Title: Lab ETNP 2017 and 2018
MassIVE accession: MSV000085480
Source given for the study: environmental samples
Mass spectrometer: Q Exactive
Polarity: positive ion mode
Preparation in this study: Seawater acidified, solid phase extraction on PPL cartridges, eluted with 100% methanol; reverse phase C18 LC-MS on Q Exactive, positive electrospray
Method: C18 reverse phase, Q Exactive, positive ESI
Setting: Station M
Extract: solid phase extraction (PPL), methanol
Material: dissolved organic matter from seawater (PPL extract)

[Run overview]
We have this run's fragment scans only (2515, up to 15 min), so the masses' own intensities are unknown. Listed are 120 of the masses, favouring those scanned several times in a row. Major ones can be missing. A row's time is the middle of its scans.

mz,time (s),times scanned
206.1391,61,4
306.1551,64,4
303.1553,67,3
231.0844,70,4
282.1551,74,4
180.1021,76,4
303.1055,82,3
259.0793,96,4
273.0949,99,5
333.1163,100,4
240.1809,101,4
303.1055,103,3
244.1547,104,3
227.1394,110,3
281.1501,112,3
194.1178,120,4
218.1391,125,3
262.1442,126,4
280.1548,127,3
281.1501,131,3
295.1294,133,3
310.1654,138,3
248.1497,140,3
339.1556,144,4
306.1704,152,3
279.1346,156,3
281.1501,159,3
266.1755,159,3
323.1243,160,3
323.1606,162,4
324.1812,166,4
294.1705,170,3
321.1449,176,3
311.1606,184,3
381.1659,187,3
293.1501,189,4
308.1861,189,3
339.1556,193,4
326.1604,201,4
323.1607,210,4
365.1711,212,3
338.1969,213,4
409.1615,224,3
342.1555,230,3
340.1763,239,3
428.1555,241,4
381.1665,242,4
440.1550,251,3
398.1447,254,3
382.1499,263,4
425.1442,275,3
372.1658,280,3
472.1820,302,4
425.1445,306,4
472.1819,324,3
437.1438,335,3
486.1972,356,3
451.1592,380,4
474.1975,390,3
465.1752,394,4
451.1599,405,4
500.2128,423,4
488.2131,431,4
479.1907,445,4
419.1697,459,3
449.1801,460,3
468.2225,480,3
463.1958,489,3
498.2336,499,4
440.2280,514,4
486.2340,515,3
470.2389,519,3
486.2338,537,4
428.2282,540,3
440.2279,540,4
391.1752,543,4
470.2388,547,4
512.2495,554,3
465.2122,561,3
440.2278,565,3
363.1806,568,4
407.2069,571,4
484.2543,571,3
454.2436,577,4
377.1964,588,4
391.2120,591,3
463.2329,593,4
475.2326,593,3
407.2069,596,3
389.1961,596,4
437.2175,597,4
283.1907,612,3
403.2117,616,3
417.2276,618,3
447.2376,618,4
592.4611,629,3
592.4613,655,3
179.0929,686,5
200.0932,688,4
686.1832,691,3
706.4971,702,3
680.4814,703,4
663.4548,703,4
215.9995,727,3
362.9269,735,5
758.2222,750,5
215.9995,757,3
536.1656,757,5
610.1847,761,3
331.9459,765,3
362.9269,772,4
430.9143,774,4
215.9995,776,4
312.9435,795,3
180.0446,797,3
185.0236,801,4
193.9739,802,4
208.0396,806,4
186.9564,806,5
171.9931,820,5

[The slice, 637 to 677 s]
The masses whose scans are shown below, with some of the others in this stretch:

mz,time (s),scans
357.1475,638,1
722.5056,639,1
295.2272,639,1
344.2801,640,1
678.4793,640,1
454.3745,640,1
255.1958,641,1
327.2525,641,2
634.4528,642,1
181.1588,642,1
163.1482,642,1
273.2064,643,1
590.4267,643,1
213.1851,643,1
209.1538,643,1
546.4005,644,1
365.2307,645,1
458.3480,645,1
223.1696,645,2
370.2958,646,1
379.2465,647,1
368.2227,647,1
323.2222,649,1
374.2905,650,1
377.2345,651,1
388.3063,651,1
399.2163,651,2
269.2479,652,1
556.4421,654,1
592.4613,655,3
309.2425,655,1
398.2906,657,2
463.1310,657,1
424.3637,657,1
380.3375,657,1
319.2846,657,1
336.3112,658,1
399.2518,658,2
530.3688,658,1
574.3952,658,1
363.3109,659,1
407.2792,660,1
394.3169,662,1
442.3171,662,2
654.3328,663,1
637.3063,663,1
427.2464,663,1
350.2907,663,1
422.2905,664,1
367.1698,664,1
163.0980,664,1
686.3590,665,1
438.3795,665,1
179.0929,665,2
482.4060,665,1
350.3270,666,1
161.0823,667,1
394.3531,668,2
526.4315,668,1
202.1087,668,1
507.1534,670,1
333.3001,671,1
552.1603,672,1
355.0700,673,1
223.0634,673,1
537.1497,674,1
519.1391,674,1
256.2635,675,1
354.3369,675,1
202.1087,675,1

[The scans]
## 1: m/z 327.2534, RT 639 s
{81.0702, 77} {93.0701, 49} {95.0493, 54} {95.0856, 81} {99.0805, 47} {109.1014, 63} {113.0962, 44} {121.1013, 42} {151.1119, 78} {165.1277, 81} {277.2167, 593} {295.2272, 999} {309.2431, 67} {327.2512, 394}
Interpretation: C19H35O4+; most likely C19H34O4 as [M+H]+. No structure assigned. Confidence 0.99.
Possible structures for C19H34O4 [M+H]+ (probability): methyl 9,12-dioxooctadecanoate, CCCCCCC(=O)CCC(=O)CCCCCCCC(=O)OC: 0.22; methyl 8,11-dioxooctadecanoate, CCCCCCCC(=O)CCC(=O)CCCCCCC(=O)OC: 0.03; other: 0.75
Peak formulas, by exact mass: m/z 81.0702 C6H9+; m/z 93.0701 C7H9+; m/z 95.0493 C6H7O+; m/z 95.0856 C7H11+; m/z 99.0805 C6H11O+; m/z 109.1014 C8H13+; m/z 113.0962 C7H13O+; m/z 121.1013 C9H13+; m/z 151.1119 C10H15O+; m/z 165.1277 C11H17O+; m/z 277.2167 C18H29O2+; m/z 295.2272 C18H31O3+; m/z 309.2431 C19H33O3+; m/z 327.2512 C19H35O4+ (precursor)

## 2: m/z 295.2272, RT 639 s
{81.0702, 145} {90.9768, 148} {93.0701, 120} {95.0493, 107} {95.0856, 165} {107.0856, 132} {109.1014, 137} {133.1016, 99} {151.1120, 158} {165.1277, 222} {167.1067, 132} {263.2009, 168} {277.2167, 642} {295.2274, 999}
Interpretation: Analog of 6-Oxocativic acid (CC1=CC(=O)C2C(C)(C)CCCC2(C)C1CCC(C)CC(=O)O); mass difference -26.0157, -C2H2. Likely C18H30O3, observed as [M+H]+. The formula is firmer than the structure.
Peak formulas, by exact mass: m/z 81.0702 C6H9+; m/z 93.0701 C7H9+; m/z 95.0493 C6H7O+; m/z 95.0856 C7H11+; m/z 107.0856 C8H11+; m/z 109.1014 C8H13+; m/z 133.1016 C10H13+; m/z 151.1120 C10H15O+; m/z 165.1277 C11H17O+; m/z 167.1067 C10H15O2+; m/z 277.2167 C18H29O2+; m/z 295.2274 C18H31O3+ (precursor)

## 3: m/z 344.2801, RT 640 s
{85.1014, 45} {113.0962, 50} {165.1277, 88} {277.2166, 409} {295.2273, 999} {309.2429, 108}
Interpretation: Appears at about the same time as scan 1, and together they fit one molecule, C19H34O4, as [M+H]+ there and [M+NH4]+ here. The ion is then C19H38NO4+.
Peak formulas, by exact mass: m/z 85.1014 C6H13+; m/z 113.0962 C7H13O+; m/z 165.1277 C11H17O+; m/z 277.2166 C18H29O2+; m/z 295.2273 C18H31O3+; m/z 309.2429 C19H33O3+

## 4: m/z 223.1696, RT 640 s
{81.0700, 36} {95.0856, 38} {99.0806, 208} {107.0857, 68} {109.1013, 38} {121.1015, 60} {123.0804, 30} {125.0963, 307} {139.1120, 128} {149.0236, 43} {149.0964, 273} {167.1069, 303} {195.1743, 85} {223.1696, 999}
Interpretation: Composition C14H23O2+; not identified further. Confidence 1.00.
Peak formulas, by exact mass: m/z 81.0700 C6H9+; m/z 95.0856 C7H11+; m/z 99.0806 C6H11O+; m/z 107.0857 C8H11+; m/z 109.1013 C8H13+; m/z 121.1015 C9H13+; m/z 123.0804 C8H11O+; m/z 125.0963 C8H13O+; m/z 139.1120 C9H15O+; m/z 149.0964 C10H13O+; m/z 167.1069 C10H15O2+; m/z 195.1743 C13H23O+; m/z 223.1696 C14H23O2+ (precursor)

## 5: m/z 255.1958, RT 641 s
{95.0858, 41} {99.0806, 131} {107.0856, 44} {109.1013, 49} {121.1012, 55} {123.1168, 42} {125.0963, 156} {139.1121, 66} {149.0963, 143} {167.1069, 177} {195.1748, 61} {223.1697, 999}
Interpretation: C15H27O3+; most likely C15H26O3 as [M+H]+. No structure assigned. Confidence 0.88.
Peak formulas, by exact mass: m/z 95.0858 C7H11+; m/z 99.0806 C6H11O+; m/z 107.0856 C8H11+; m/z 109.1013 C8H13+; m/z 121.1012 C9H13+; m/z 123.1168 C9H15+; m/z 125.0963 C8H13O+; m/z 139.1121 C9H15O+; m/z 167.1069 C10H15O2+; m/z 195.1748 C13H23O+; m/z 223.1697 C14H23O2+

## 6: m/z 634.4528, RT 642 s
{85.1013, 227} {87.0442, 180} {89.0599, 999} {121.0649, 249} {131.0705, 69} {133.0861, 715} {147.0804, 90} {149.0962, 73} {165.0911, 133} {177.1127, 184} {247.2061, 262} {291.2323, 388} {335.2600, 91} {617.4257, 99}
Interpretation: Putatively Nonoxynol-9 (C33H60O10, [M+NH4]+): CCCCCCCCCc1ccc(OCCOCCOCCOCCOCCOCCOCCOCCOCCO)cc1.
Peak formulas, by exact mass: m/z 85.1013 C6H13+ (*CCCCCC); m/z 87.0442 C4H7O2+; m/z 89.0599 C4H9O2+ (*CCOCCO); m/z 121.0649 C8H9O+; m/z 131.0705 C6H11O3+; m/z 133.0861 C6H13O3+ (*CCOCCOCCO); m/z 147.0804 C10H11O+; m/z 149.0962 C10H13O+; m/z 165.0911 C10H13O2+; m/z 177.1127 C8H17O4+ (*CCOCCOCCOCCO); m/z 247.2061 C17H27O+ (*CCOc1ccc(CCCCCCCCC)cc1); m/z 291.2323 C19H31O2+ (*CCOCCOc1ccc(CCCCCCCCC)cc1); m/z 617.4257 C33H61O10+

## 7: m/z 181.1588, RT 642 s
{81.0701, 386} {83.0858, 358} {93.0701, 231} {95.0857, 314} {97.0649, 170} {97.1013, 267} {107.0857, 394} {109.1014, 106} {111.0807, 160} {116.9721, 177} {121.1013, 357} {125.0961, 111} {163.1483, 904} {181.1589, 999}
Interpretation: Composition C12H21O+; not identified further. Confidence 1.00.
Peak formulas, by exact mass: m/z 81.0701 C6H9+; m/z 83.0858 C6H11+; m/z 93.0701 C7H9+; m/z 95.0857 C7H11+; m/z 97.0649 C6H9O+; m/z 97.1013 C7H13+; m/z 107.0857 C8H11+; m/z 109.1014 C8H13+; m/z 111.0807 C7H11O+; m/z 121.1013 C9H13+; m/z 125.0961 C8H13O+; m/z 163.1483 C12H19+; m/z 181.1589 C12H21O+ (precursor)

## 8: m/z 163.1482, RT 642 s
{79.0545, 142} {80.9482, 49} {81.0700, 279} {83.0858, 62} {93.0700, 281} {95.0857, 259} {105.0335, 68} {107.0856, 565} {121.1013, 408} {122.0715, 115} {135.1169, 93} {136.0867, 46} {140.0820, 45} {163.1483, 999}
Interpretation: Composition C12H19+; not identified further. Confidence 1.00.
Peak formulas, by exact mass: m/z 79.0545 C6H7+; m/z 81.0700 C6H9+; m/z 83.0858 C6H11+; m/z 93.0700 C7H9+; m/z 95.0857 C7H11+; m/z 107.0856 C8H11+; m/z 121.1013 C9H13+; m/z 135.1169 C10H15+; m/z 163.1483 C12H19+ (precursor)

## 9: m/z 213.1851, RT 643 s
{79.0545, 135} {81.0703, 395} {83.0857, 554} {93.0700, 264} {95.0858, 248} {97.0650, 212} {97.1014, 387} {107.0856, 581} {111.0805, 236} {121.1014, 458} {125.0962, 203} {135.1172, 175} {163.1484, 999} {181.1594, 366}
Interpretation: Composition C13H25O2+; not identified further. Confidence 1.00.
Possible structures for C13H26O3 [M+H-H2O]+ (probability): methyl 5-hydroxydodecanoate, CCCCCCCC(O)CCCC(=O)OC: 0.07; methyl 10-hydroxydodecanoate, CCC(O)CCCCCCCCC(=O)OC: 0.05; methyl 4-hydroxydodecanoate, CCCCCCCCC(O)CCC(=O)OC: 0.03; other: 0.85
Peak formulas, by exact mass: m/z 79.0545 C6H7+; m/z 81.0703 C6H9+; m/z 83.0857 C6H11+; m/z 93.0700 C7H9+; m/z 95.0858 C7H11+; m/z 97.0650 C6H9O+; m/z 97.1014 C7H13+; m/z 107.0856 C8H11+; m/z 111.0805 C7H11O+; m/z 125.0962 C8H13O+; m/z 135.1172 C10H15+; m/z 163.1484 C12H19+; m/z 181.1594 C12H21O+

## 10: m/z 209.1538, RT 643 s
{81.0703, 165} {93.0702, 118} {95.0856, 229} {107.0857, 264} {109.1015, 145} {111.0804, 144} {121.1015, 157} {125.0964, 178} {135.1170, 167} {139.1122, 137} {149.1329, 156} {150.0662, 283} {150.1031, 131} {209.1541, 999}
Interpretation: Composition C13H21O2+; not identified further. May be an in-source fragment. Confidence 1.00.
Peak formulas, by exact mass: m/z 81.0703 C6H9+; m/z 93.0702 C7H9+; m/z 95.0856 C7H11+; m/z 107.0857 C8H11+; m/z 109.1015 C8H13+; m/z 111.0804 C7H11O+; m/z 121.1015 C9H13+; m/z 125.0964 C8H13O+; m/z 135.1170 C10H15+; m/z 139.1122 C9H15O+; m/z 149.1329 C11H17+; m/z 209.1541 C13H21O2+ (precursor)

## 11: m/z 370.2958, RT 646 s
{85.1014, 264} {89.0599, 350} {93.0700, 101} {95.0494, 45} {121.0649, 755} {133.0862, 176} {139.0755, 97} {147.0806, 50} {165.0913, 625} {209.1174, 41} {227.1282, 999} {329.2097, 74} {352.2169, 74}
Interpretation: C21H40NO4+; most likely C21H36O4 as [M+NH4]+. No structure assigned. Confidence 0.98.
Possible structures for C21H36O4 [M+NH4]+ (probability): CCCCCCC(C)(C)c1ccc(OCCOCCOCCO)cc1: 0.29; other: 0.71
Peak formulas, by exact mass: m/z 85.1014 C6H13+; m/z 93.0700 C7H9+; m/z 95.0494 C6H7O+; m/z 121.0649 C8H9O+; m/z 139.0755 C8H11O2+; m/z 147.0806 C10H11O+; m/z 165.0913 C10H13O2+; m/z 227.1282 C12H19O4+

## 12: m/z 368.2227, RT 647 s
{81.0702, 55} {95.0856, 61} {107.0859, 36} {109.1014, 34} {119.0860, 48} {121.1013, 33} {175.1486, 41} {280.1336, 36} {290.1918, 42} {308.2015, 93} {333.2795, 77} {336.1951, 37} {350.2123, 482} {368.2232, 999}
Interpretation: Composition C23H30NO3+; not identified further. Confidence 1.00.
Peak formulas, by exact mass: m/z 81.0702 C6H9+; m/z 95.0856 C7H11+; m/z 107.0859 C8H11+; m/z 109.1014 C8H13+; m/z 119.0860 C9H11+; m/z 121.1013 C9H13+; m/z 175.1486 C13H19+; m/z 280.1336 C18H18NO2+; m/z 290.1918 C21H24N+; m/z 308.2015 C21H26NO+; m/z 336.1951 C22H26NO2+; m/z 350.2123 C23H28NO2+; m/z 368.2232 C23H30NO3+ (precursor)

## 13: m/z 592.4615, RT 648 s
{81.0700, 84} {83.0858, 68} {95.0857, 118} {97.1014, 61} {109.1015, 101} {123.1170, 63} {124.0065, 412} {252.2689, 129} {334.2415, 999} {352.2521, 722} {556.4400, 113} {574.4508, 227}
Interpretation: C32H66NO6S+; most likely C32H65NO6S as [M+H]+. No structure assigned. Confidence 0.94. Class: Fatty Acyls.
Possible structures for C32H65NO6S [M+H]+ (probability): CC(C)CCCCCCCCCCCC(O)C(CS(=O)(=O)O)NC(=O)C(O)CCCCCCCCCCC(C)C: 0.23; CCCCCCCCCCCCCCC(O)C(CS(=O)(=O)O)NC(=O)C(O)CCCCCCCCCCCCC: 0.03; other: 0.74
Peak formulas, by exact mass: m/z 81.0700 C6H9+; m/z 83.0858 C6H11+; m/z 95.0857 C7H11+; m/z 97.1014 C7H13+; m/z 109.1015 C8H13+; m/z 123.1170 C9H15+; m/z 124.0065 C2H6NO3S+; m/z 252.2689 C17H34N+; m/z 334.2415 C17H36NO3S+; m/z 352.2521 C17H38NO4S+; m/z 556.4400 C32H62NO4S+; m/z 574.4508 C32H64NO5S+

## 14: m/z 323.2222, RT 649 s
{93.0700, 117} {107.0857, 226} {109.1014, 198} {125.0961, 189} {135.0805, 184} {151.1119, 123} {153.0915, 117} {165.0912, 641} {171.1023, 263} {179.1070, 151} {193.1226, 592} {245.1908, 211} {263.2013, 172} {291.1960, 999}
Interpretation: Composition C19H31O4+; not identified further. Confidence 1.00.
Peak formulas, by exact mass: m/z 93.0700 C7H9+; m/z 107.0857 C8H11+; m/z 109.1014 C8H13+; m/z 125.0961 C8H13O+; m/z 135.0805 C9H11O+; m/z 151.1119 C10H15O+; m/z 153.0915 C9H13O2+; m/z 165.0912 C10H13O2+; m/z 171.1023 C9H15O3+; m/z 179.1070 C11H15O2+; m/z 193.1226 C12H17O2+; m/z 245.1908 C17H25O+; m/z 263.2013 C17H27O2+; m/z 291.1960 C18H27O3+

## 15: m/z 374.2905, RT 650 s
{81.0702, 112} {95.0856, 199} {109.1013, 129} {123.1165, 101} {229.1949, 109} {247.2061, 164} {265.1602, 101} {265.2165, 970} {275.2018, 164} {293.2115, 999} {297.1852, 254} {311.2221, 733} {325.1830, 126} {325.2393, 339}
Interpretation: C20H40NO5+; most likely C20H36O5 as [M+NH4]+. No structure assigned. Confidence 0.94.
Peak formulas, by exact mass: m/z 81.0702 C6H9+; m/z 95.0856 C7H11+; m/z 109.1013 C8H13+; m/z 123.1165 C9H15+; m/z 229.1949 C17H25+; m/z 247.2061 C17H27O+; m/z 265.2165 C17H29O2+; m/z 275.2018 C18H27O2+; m/z 293.2115 C18H29O3+; m/z 311.2221 C18H31O4+

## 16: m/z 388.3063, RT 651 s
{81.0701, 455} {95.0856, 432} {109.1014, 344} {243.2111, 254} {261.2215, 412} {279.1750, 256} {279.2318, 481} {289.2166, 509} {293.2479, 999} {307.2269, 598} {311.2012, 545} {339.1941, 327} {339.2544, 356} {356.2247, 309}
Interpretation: C21H42NO5+; most likely C21H38O5 as [M+NH4]+. No structure assigned. Confidence 0.94.
Peak formulas, by exact mass: m/z 81.0701 C6H9+; m/z 95.0856 C7H11+; m/z 109.1014 C8H13+; m/z 243.2111 C18H27+; m/z 261.2215 C18H29O+; m/z 279.2318 C18H31O2+; m/z 289.2166 C19H29O2+; m/z 293.2479 C19H33O2+; m/z 307.2269 C19H31O3+; m/z 339.2544 C20H35O4+

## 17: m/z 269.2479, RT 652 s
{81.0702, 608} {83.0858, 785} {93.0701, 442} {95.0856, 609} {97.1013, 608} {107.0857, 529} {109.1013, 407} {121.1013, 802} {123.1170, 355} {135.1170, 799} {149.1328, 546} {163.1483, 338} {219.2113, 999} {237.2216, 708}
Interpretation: Composition C17H33O2+; not identified further. Confidence 1.00. Class: Fatty Acyls.
Possible structures for C17H34O3 [M+H-H2O]+ (probability): methyl 7-hydroxyhexadecanoate, CCCCCCCCCC(O)CCCCCC(=O)OC: 0.07; methyl 10-hydroxyhexadecanoate, CCCCCCC(O)CCCCCCCCC(=O)OC: 0.07; methyl 8-hydroxyhexadecanoate, CCCCCCCCC(O)CCCCCCC(=O)OC: 0.06; methyl 6-hydroxyhexadecanoate, CCCCCCCCCCC(O)CCCCC(=O)OC: 0.05; methyl 9-hydroxyhexadecanoate, CCCCCCCC(O)CCCCCCCC(=O)OC: 0.03; other: 0.72
Peak formulas, by exact mass: m/z 81.0702 C6H9+; m/z 83.0858 C6H11+; m/z 93.0701 C7H9+; m/z 95.0856 C7H11+; m/z 97.1013 C7H13+; m/z 107.0857 C8H11+; m/z 109.1013 C8H13+; m/z 121.1013 C9H13+; m/z 123.1170 C9H15+; m/z 135.1170 C10H15+; m/z 219.2113 C16H27+; m/z 237.2216 C16H29O+

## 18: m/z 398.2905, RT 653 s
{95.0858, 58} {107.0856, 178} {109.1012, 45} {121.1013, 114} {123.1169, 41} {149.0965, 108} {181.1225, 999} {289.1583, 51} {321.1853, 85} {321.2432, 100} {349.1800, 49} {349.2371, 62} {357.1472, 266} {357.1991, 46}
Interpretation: Composition C22H40NO5+; not identified further. Confidence 0.94.
Peak formulas, by exact mass: m/z 95.0858 C7H11+; m/z 107.0856 C8H11+; m/z 109.1012 C8H13+; m/z 121.1013 C9H13+; m/z 123.1169 C9H15+; m/z 149.0965 C10H13O+; m/z 181.1225 C11H17O2+; m/z 321.2432 C20H33O3+; m/z 349.2371 C21H33O4+

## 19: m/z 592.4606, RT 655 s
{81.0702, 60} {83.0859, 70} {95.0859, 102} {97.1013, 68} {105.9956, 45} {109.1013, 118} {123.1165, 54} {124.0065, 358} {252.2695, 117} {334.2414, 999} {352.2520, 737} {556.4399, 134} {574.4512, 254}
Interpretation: C32H66NO6S+; most likely C32H65NO6S as [M+H]+. No structure assigned. Confidence 0.95.
Possible structures for C32H65NO6S [M+H]+ (probability): CC(C)CCCCCCCCCCCC(O)C(CS(=O)(=O)O)NC(=O)C(O)CCCCCCCCCCC(C)C: 0.23; CCCCCCCCCCCCCCC(O)C(CS(=O)(=O)O)NC(=O)C(O)CCCCCCCCCCCCC: 0.03; other: 0.74
Peak formulas, by exact mass: m/z 81.0702 C6H9+; m/z 83.0859 C6H11+; m/z 95.0859 C7H11+; m/z 97.1013 C7H13+; m/z 105.9956 C2H4NO2S+; m/z 109.1013 C8H13+; m/z 123.1165 C9H15+; m/z 124.0065 C2H6NO3S+; m/z 252.2695 C17H34N+; m/z 334.2414 C17H36NO3S+; m/z 352.2520 C17H38NO4S+; m/z 556.4399 C32H62NO4S+; m/z 574.4512 C32H64NO5S+

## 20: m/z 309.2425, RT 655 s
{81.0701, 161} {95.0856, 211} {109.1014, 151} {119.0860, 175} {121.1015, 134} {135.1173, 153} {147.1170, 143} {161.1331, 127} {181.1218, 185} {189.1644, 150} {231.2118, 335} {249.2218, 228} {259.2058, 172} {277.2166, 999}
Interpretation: Composition C19H33O3+; not identified further. Confidence 1.00.
Peak formulas, by exact mass: m/z 81.0701 C6H9+; m/z 95.0856 C7H11+; m/z 109.1014 C8H13+; m/z 119.0860 C9H11+; m/z 121.1015 C9H13+; m/z 135.1173 C10H15+; m/z 147.1170 C11H15+; m/z 161.1331 C12H17+; m/z 181.1218 C11H17O2+; m/z 189.1644 C14H21+; m/z 231.2118 C17H27+; m/z 249.2218 C17H29O+; m/z 259.2058 C18H27O+; m/z 277.2166 C18H29O2+

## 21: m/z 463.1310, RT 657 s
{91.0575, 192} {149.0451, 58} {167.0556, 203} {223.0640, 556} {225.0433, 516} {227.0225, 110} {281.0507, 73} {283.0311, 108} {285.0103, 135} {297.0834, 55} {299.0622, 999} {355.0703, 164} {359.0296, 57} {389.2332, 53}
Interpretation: Likely siloxane background ion. Confidence 0.92.

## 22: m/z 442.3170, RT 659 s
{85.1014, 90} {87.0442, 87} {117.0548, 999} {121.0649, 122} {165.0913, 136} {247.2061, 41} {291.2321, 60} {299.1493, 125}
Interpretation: C24H44NO6+; most likely C24H40O6 as [M+NH4]+. No structure assigned. Confidence 0.98.
Possible structures for C24H40O6 [M+NH4]+ (probability): CCCCCCCCCc1ccc(OCCOCCOCCOCC(=O)OC)cc1: 0.43; CCCCCCC(C)(C)c1ccc(OCCOCCOCCOCC(=O)OC)cc1 (in silico): 0.04; other: 0.53
Peak formulas, by exact mass: m/z 85.1014 C6H13+; m/z 87.0442 C4H7O2+; m/z 117.0548 C5H9O3+; m/z 121.0649 C8H9O+; m/z 165.0913 C10H13O2+; m/z 247.2061 C17H27O+; m/z 291.2321 C19H31O2+; m/z 299.1493 C15H23O6+

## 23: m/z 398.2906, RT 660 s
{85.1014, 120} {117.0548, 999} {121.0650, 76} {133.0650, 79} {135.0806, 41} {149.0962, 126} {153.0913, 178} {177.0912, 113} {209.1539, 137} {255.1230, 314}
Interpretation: Composition C22H40NO5+; not identified further. Confidence 1.00.
Peak formulas, by exact mass: m/z 85.1014 C6H13+; m/z 117.0548 C5H9O3+; m/z 121.0650 C8H9O+; m/z 133.0650 C9H9O+; m/z 135.0806 C9H11O+; m/z 149.0962 C10H13O+; m/z 153.0913 C9H13O2+; m/z 177.0912 C11H13O2+; m/z 209.1539 C13H21O2+; m/z 255.1230 C13H19O5+

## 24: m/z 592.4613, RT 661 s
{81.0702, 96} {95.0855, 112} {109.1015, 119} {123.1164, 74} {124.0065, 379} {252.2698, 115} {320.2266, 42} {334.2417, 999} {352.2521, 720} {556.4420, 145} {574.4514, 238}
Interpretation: C32H66NO6S+; most likely C32H65NO6S as [M+H]+. No structure assigned. Confidence 0.94.
Possible structures for C32H65NO6S [M+H]+ (probability): CC(C)CCCCCCCCCCCC(O)C(CS(=O)(=O)O)NC(=O)C(O)CCCCCCCCCCC(C)C: 0.23; CCCCCCCCCCCCCCC(O)C(CS(=O)(=O)O)NC(=O)C(O)CCCCCCCCCCCCC: 0.03; other: 0.74
Peak formulas, by exact mass: m/z 81.0702 C6H9+; m/z 95.0855 C7H11+; m/z 109.1015 C8H13+; m/z 123.1164 C9H15+; m/z 124.0065 C2H6NO3S+; m/z 252.2698 C17H34N+; m/z 320.2266 C16H34NO3S+; m/z 334.2417 C17H36NO3S+; m/z 352.2521 C17H38NO4S+; m/z 556.4420 C32H62NO4S+; m/z 574.4514 C32H64NO5S+

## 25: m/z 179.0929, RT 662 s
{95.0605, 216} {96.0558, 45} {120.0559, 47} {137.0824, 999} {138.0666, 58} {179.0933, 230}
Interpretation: Composition C8H11N4O+; not identified further. Confidence 1.00.
Peak formulas, by exact mass: m/z 95.0605 C5H7N2+; m/z 96.0558 C4H6N3+; m/z 120.0559 C6H6N3+; m/z 137.0824 C6H9N4+; m/z 138.0666 C6H8N3O+; m/z 179.0933 C8H11N4O+ (precursor)

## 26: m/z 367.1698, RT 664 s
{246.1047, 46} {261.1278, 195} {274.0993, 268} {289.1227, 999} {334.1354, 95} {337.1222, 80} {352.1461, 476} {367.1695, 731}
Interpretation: Best ion formula, uncertain: C26H23O2+. Confidence 0.85.
Peak formulas, by exact mass: m/z 261.1278 C19H17O+; m/z 274.0993 C19H14O2+•; m/z 289.1227 C20H17O2+; m/z 337.1222 C24H17O2+; m/z 352.1461 C25H20O2+•; m/z 367.1695 C26H23O2+ (precursor)

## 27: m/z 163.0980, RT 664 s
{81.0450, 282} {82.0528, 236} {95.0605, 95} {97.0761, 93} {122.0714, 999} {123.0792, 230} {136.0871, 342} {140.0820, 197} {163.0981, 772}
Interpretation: Composition C8H11N4+; not identified further. Confidence 1.00.
Peak formulas, by exact mass: m/z 81.0450 C4H5N2+; m/z 95.0605 C5H7N2+; m/z 97.0761 C5H9N2+; m/z 122.0714 C6H8N3+; m/z 123.0792 C6H9N3+•; m/z 136.0871 C7H10N3+; m/z 163.0981 C8H11N4+ (precursor)

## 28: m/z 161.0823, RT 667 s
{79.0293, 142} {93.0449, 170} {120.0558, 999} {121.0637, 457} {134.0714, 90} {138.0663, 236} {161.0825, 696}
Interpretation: Composition C8H9N4+; not identified further. Confidence 1.00.
Peak formulas, by exact mass: m/z 79.0293 C4H3N2+; m/z 93.0449 C5H5N2+; m/z 120.0558 C6H6N3+; m/z 121.0637 C6H7N3+•; m/z 134.0714 C7H8N3+; m/z 161.0825 C8H9N4+ (precursor)

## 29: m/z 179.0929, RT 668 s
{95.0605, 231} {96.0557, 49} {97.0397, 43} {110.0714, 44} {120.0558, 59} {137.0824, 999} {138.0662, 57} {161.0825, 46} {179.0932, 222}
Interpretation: Composition C8H11N4O+; not identified further. Confidence 1.00.
Peak formulas, by exact mass: m/z 95.0605 C5H7N2+; m/z 96.0557 C4H6N3+; m/z 97.0397 C4H5N2O+; m/z 110.0714 C5H8N3+; m/z 120.0558 C6H6N3+; m/z 137.0824 C6H9N4+; m/z 138.0662 C6H8N3O+; m/z 161.0825 C8H9N4+; m/z 179.0932 C8H11N4O+ (precursor)

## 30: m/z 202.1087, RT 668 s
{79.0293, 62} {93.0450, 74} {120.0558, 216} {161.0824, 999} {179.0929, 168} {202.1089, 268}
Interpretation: Composition C10H12N5+; not identified further. Confidence 1.00.
Peak formulas, by exact mass: m/z 79.0293 C4H3N2+; m/z 93.0450 C5H5N2+; m/z 120.0558 C6H6N3+; m/z 161.0824 C8H9N4+; m/z 202.1089 C10H12N5+ (precursor)

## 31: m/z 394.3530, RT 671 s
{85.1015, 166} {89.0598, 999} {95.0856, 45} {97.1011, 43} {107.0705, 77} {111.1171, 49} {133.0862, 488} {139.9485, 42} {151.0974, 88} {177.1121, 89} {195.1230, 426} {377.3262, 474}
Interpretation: C21H48NO5+; most likely C21H44O5 as [M+NH4]+. No structure assigned. Confidence 0.94.
Possible structures for C21H44O5 [M+NH4]+ (probability): 2-[2-[2-(2-tridecoxyethoxy)ethoxy]ethoxy]ethanol, CCCCCCCCCCCCCOCCOCCOCCOCCO: 0.13; 2-[2-[2-(2-tridecan-7-yloxyethoxy)ethoxy]ethoxy]ethanol, CCCCCCC(CCCCCC)OCCOCCOCCOCCO: 0.06; CCCCCCCCCCCC(C)OCCOCCOCCOCCO (in silico): 0.04; other: 0.77
Peak formulas, by exact mass: m/z 85.1015 C6H13+; m/z 95.0856 C7H11+; m/z 97.1011 C7H13+; m/z 107.0705 C4H11O3+; m/z 111.1171 C8H15+; m/z 151.0974 C6H15O4+; m/z 195.1230 C8H19O5+; m/z 377.3262 C21H45O5+

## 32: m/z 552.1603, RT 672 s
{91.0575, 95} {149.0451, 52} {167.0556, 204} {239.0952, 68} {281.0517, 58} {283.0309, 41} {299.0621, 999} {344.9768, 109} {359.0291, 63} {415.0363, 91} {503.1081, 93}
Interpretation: Likely siloxane background ion. Confidence 0.95.

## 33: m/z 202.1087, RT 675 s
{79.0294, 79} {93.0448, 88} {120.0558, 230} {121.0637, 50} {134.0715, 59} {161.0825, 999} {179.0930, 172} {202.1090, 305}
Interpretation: Composition C10H12N5+; not identified further. Confidence 0.99.
Peak formulas, by exact mass: m/z 79.0294 C4H3N2+; m/z 93.0448 C5H5N2+; m/z 120.0558 C6H6N3+; m/z 134.0715 C7H8N3+; m/z 161.0825 C8H9N4+; m/z 202.1090 C10H12N5+ (precursor)

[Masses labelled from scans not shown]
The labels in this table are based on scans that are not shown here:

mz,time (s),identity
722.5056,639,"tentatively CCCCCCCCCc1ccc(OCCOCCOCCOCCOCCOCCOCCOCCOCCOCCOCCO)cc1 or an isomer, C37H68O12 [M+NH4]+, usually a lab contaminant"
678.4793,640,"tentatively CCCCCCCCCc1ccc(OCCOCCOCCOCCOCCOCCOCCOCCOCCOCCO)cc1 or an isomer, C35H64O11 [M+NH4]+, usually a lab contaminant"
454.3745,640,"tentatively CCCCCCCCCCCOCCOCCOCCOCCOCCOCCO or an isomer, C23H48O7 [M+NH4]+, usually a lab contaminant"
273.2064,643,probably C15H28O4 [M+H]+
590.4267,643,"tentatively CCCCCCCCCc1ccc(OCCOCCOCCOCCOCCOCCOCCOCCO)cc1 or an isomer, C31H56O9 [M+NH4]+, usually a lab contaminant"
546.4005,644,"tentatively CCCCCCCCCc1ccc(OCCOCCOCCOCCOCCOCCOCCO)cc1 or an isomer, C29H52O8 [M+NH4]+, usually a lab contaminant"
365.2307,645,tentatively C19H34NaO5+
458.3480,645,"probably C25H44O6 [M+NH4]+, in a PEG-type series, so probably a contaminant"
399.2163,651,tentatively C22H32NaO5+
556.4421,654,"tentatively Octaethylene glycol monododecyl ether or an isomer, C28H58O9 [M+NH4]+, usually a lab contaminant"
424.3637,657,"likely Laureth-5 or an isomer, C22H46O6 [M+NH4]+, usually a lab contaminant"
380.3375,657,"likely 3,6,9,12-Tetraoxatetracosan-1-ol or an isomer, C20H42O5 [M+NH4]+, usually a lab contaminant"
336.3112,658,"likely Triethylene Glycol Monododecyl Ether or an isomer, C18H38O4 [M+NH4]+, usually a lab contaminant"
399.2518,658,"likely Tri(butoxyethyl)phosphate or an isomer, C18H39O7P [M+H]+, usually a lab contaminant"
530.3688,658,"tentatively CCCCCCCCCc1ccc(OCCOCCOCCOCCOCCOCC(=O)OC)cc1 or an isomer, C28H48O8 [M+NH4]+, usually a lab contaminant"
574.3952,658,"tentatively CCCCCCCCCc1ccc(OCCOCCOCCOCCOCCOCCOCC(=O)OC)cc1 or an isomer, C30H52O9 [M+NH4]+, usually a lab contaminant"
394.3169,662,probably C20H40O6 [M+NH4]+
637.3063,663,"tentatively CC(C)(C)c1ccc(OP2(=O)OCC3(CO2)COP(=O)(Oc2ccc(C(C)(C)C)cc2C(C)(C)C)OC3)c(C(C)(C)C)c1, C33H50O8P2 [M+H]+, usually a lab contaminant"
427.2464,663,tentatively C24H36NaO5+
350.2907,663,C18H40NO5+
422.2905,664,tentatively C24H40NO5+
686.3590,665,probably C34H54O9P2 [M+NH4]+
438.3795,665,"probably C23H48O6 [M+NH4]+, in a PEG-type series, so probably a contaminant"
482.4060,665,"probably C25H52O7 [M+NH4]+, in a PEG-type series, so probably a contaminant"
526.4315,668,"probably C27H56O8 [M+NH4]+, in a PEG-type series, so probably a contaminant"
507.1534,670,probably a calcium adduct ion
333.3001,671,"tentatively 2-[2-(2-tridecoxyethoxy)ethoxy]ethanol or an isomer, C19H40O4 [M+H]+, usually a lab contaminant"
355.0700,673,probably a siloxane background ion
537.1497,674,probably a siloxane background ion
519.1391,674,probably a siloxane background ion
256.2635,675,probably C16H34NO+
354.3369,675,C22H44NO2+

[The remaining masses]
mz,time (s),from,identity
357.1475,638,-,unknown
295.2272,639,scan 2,probably C18H30O3 [M+H]+
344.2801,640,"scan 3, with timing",probably [M+NH4]+ of the molecule that gives 327.2525 (C19H34O4)
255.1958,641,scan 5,probably C15H26O3 [M+H]+
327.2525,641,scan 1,probably C19H34O4 [M+H]+
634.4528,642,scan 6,"putatively Nonoxynol-9, C33H60O10 [M+NH4]+, usually a lab contaminant"
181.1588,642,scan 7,C12H21O+
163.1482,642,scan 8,C12H19+
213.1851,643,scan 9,C13H25O2+
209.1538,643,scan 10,C13H21O2+
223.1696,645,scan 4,C14H23O2+
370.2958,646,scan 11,"probably C21H36O4 [M+NH4]+, in a PEG-type series, so probably a contaminant"
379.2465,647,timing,probably [M+Na]+ of the molecule that gives 374.2905 (C20H36O5)
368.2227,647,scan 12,C23H30NO3+
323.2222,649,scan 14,C19H31O4+
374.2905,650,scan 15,probably C20H36O5 [M+NH4]+
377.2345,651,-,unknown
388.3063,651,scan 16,probably C21H38O5 [M+NH4]+
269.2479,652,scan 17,C17H33O2+
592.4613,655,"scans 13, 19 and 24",probably C32H65NO6S [M+H]+
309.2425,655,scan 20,C19H33O3+
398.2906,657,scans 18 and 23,C22H40NO5+
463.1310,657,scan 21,probably a siloxane background ion
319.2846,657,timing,"probably [M+H]+ of the molecule that gives 336.3112 (likely Triethylene Glycol Monododecyl Ether or an isomer), usually a lab contaminant"
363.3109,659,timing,"probably [M+H]+ of the molecule that gives 380.3375 (likely 3,6,9,12-Tetraoxatetracosan-1-ol or an isomer), usually a lab contaminant"
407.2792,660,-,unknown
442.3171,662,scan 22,probably C24H40O6 [M+NH4]+
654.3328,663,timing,"probably [M+NH4]+ of the molecule that gives 637.3063 (C33H50O8P2), usually a lab contaminant"
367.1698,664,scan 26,tentatively C26H23O2+
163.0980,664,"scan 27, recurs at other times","C8H11N4+ (perhaps background, or a peak's tail)"
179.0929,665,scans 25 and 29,C8H11N4O+
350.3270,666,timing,"probably [M+NH4]+ of the molecule that gives 333.3001 (tentatively 2-[2-(2-tridecoxyethoxy)ethoxy]ethanol or an isomer), usually a lab contaminant"
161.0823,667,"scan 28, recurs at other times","C8H9N4+ (perhaps background, or a peak's tail)"
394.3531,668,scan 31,"probably C21H44O5 [M+NH4]+, in a PEG-type series, so probably a contaminant"
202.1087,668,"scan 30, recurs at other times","C10H12N5+ (perhaps background, or a peak's tail)"
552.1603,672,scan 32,probably a siloxane background ion
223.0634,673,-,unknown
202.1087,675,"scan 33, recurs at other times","C10H12N5+ (perhaps background, or a peak's tail)"

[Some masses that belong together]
- At 641 s, 2 masses probably come from one molecule, C19H34O4: 327.2525 [M+H]+ and 344.2801 [M+NH4]+.
- At 650 s, 2 masses probably come from one molecule, C20H36O5: 374.2905 [M+NH4]+ and 379.2465 [M+Na]+.
- At 657 s, 2 masses probably come from one molecule, likely 3,6,9,12-Tetraoxatetracosan-1-ol or an isomer (C20H42O5), usually a lab contaminant: 380.3375 [M+NH4]+ and 363.3109 [M+H]+.
- At 658 s, 2 masses probably come from one molecule, likely Triethylene Glycol Monododecyl Ether or an isomer (C18H38O4), usually a lab contaminant: 336.3112 [M+NH4]+ and 319.2846 [M+H]+.
- At 663 s, 2 masses probably come from one molecule, tentatively CC(C)(C)c1ccc(OP2(=O)OCC3(CO2)COP(=O)(Oc2ccc(C(C)(C)C)cc2C(C)(C)C)OC3)c(C(C)(C)C)c1 (C33H50O8P2), usually a lab contaminant: 637.3063 [M+H]+ and 654.3328 [M+NH4]+.
- At 671 s, 2 masses probably come from one molecule, tentatively 2-[2-(2-tridecoxyethoxy)ethoxy]ethanol or an isomer (C19H40O4), usually a lab contaminant: 333.3001 [M+H]+ and 350.3270 [M+NH4]+.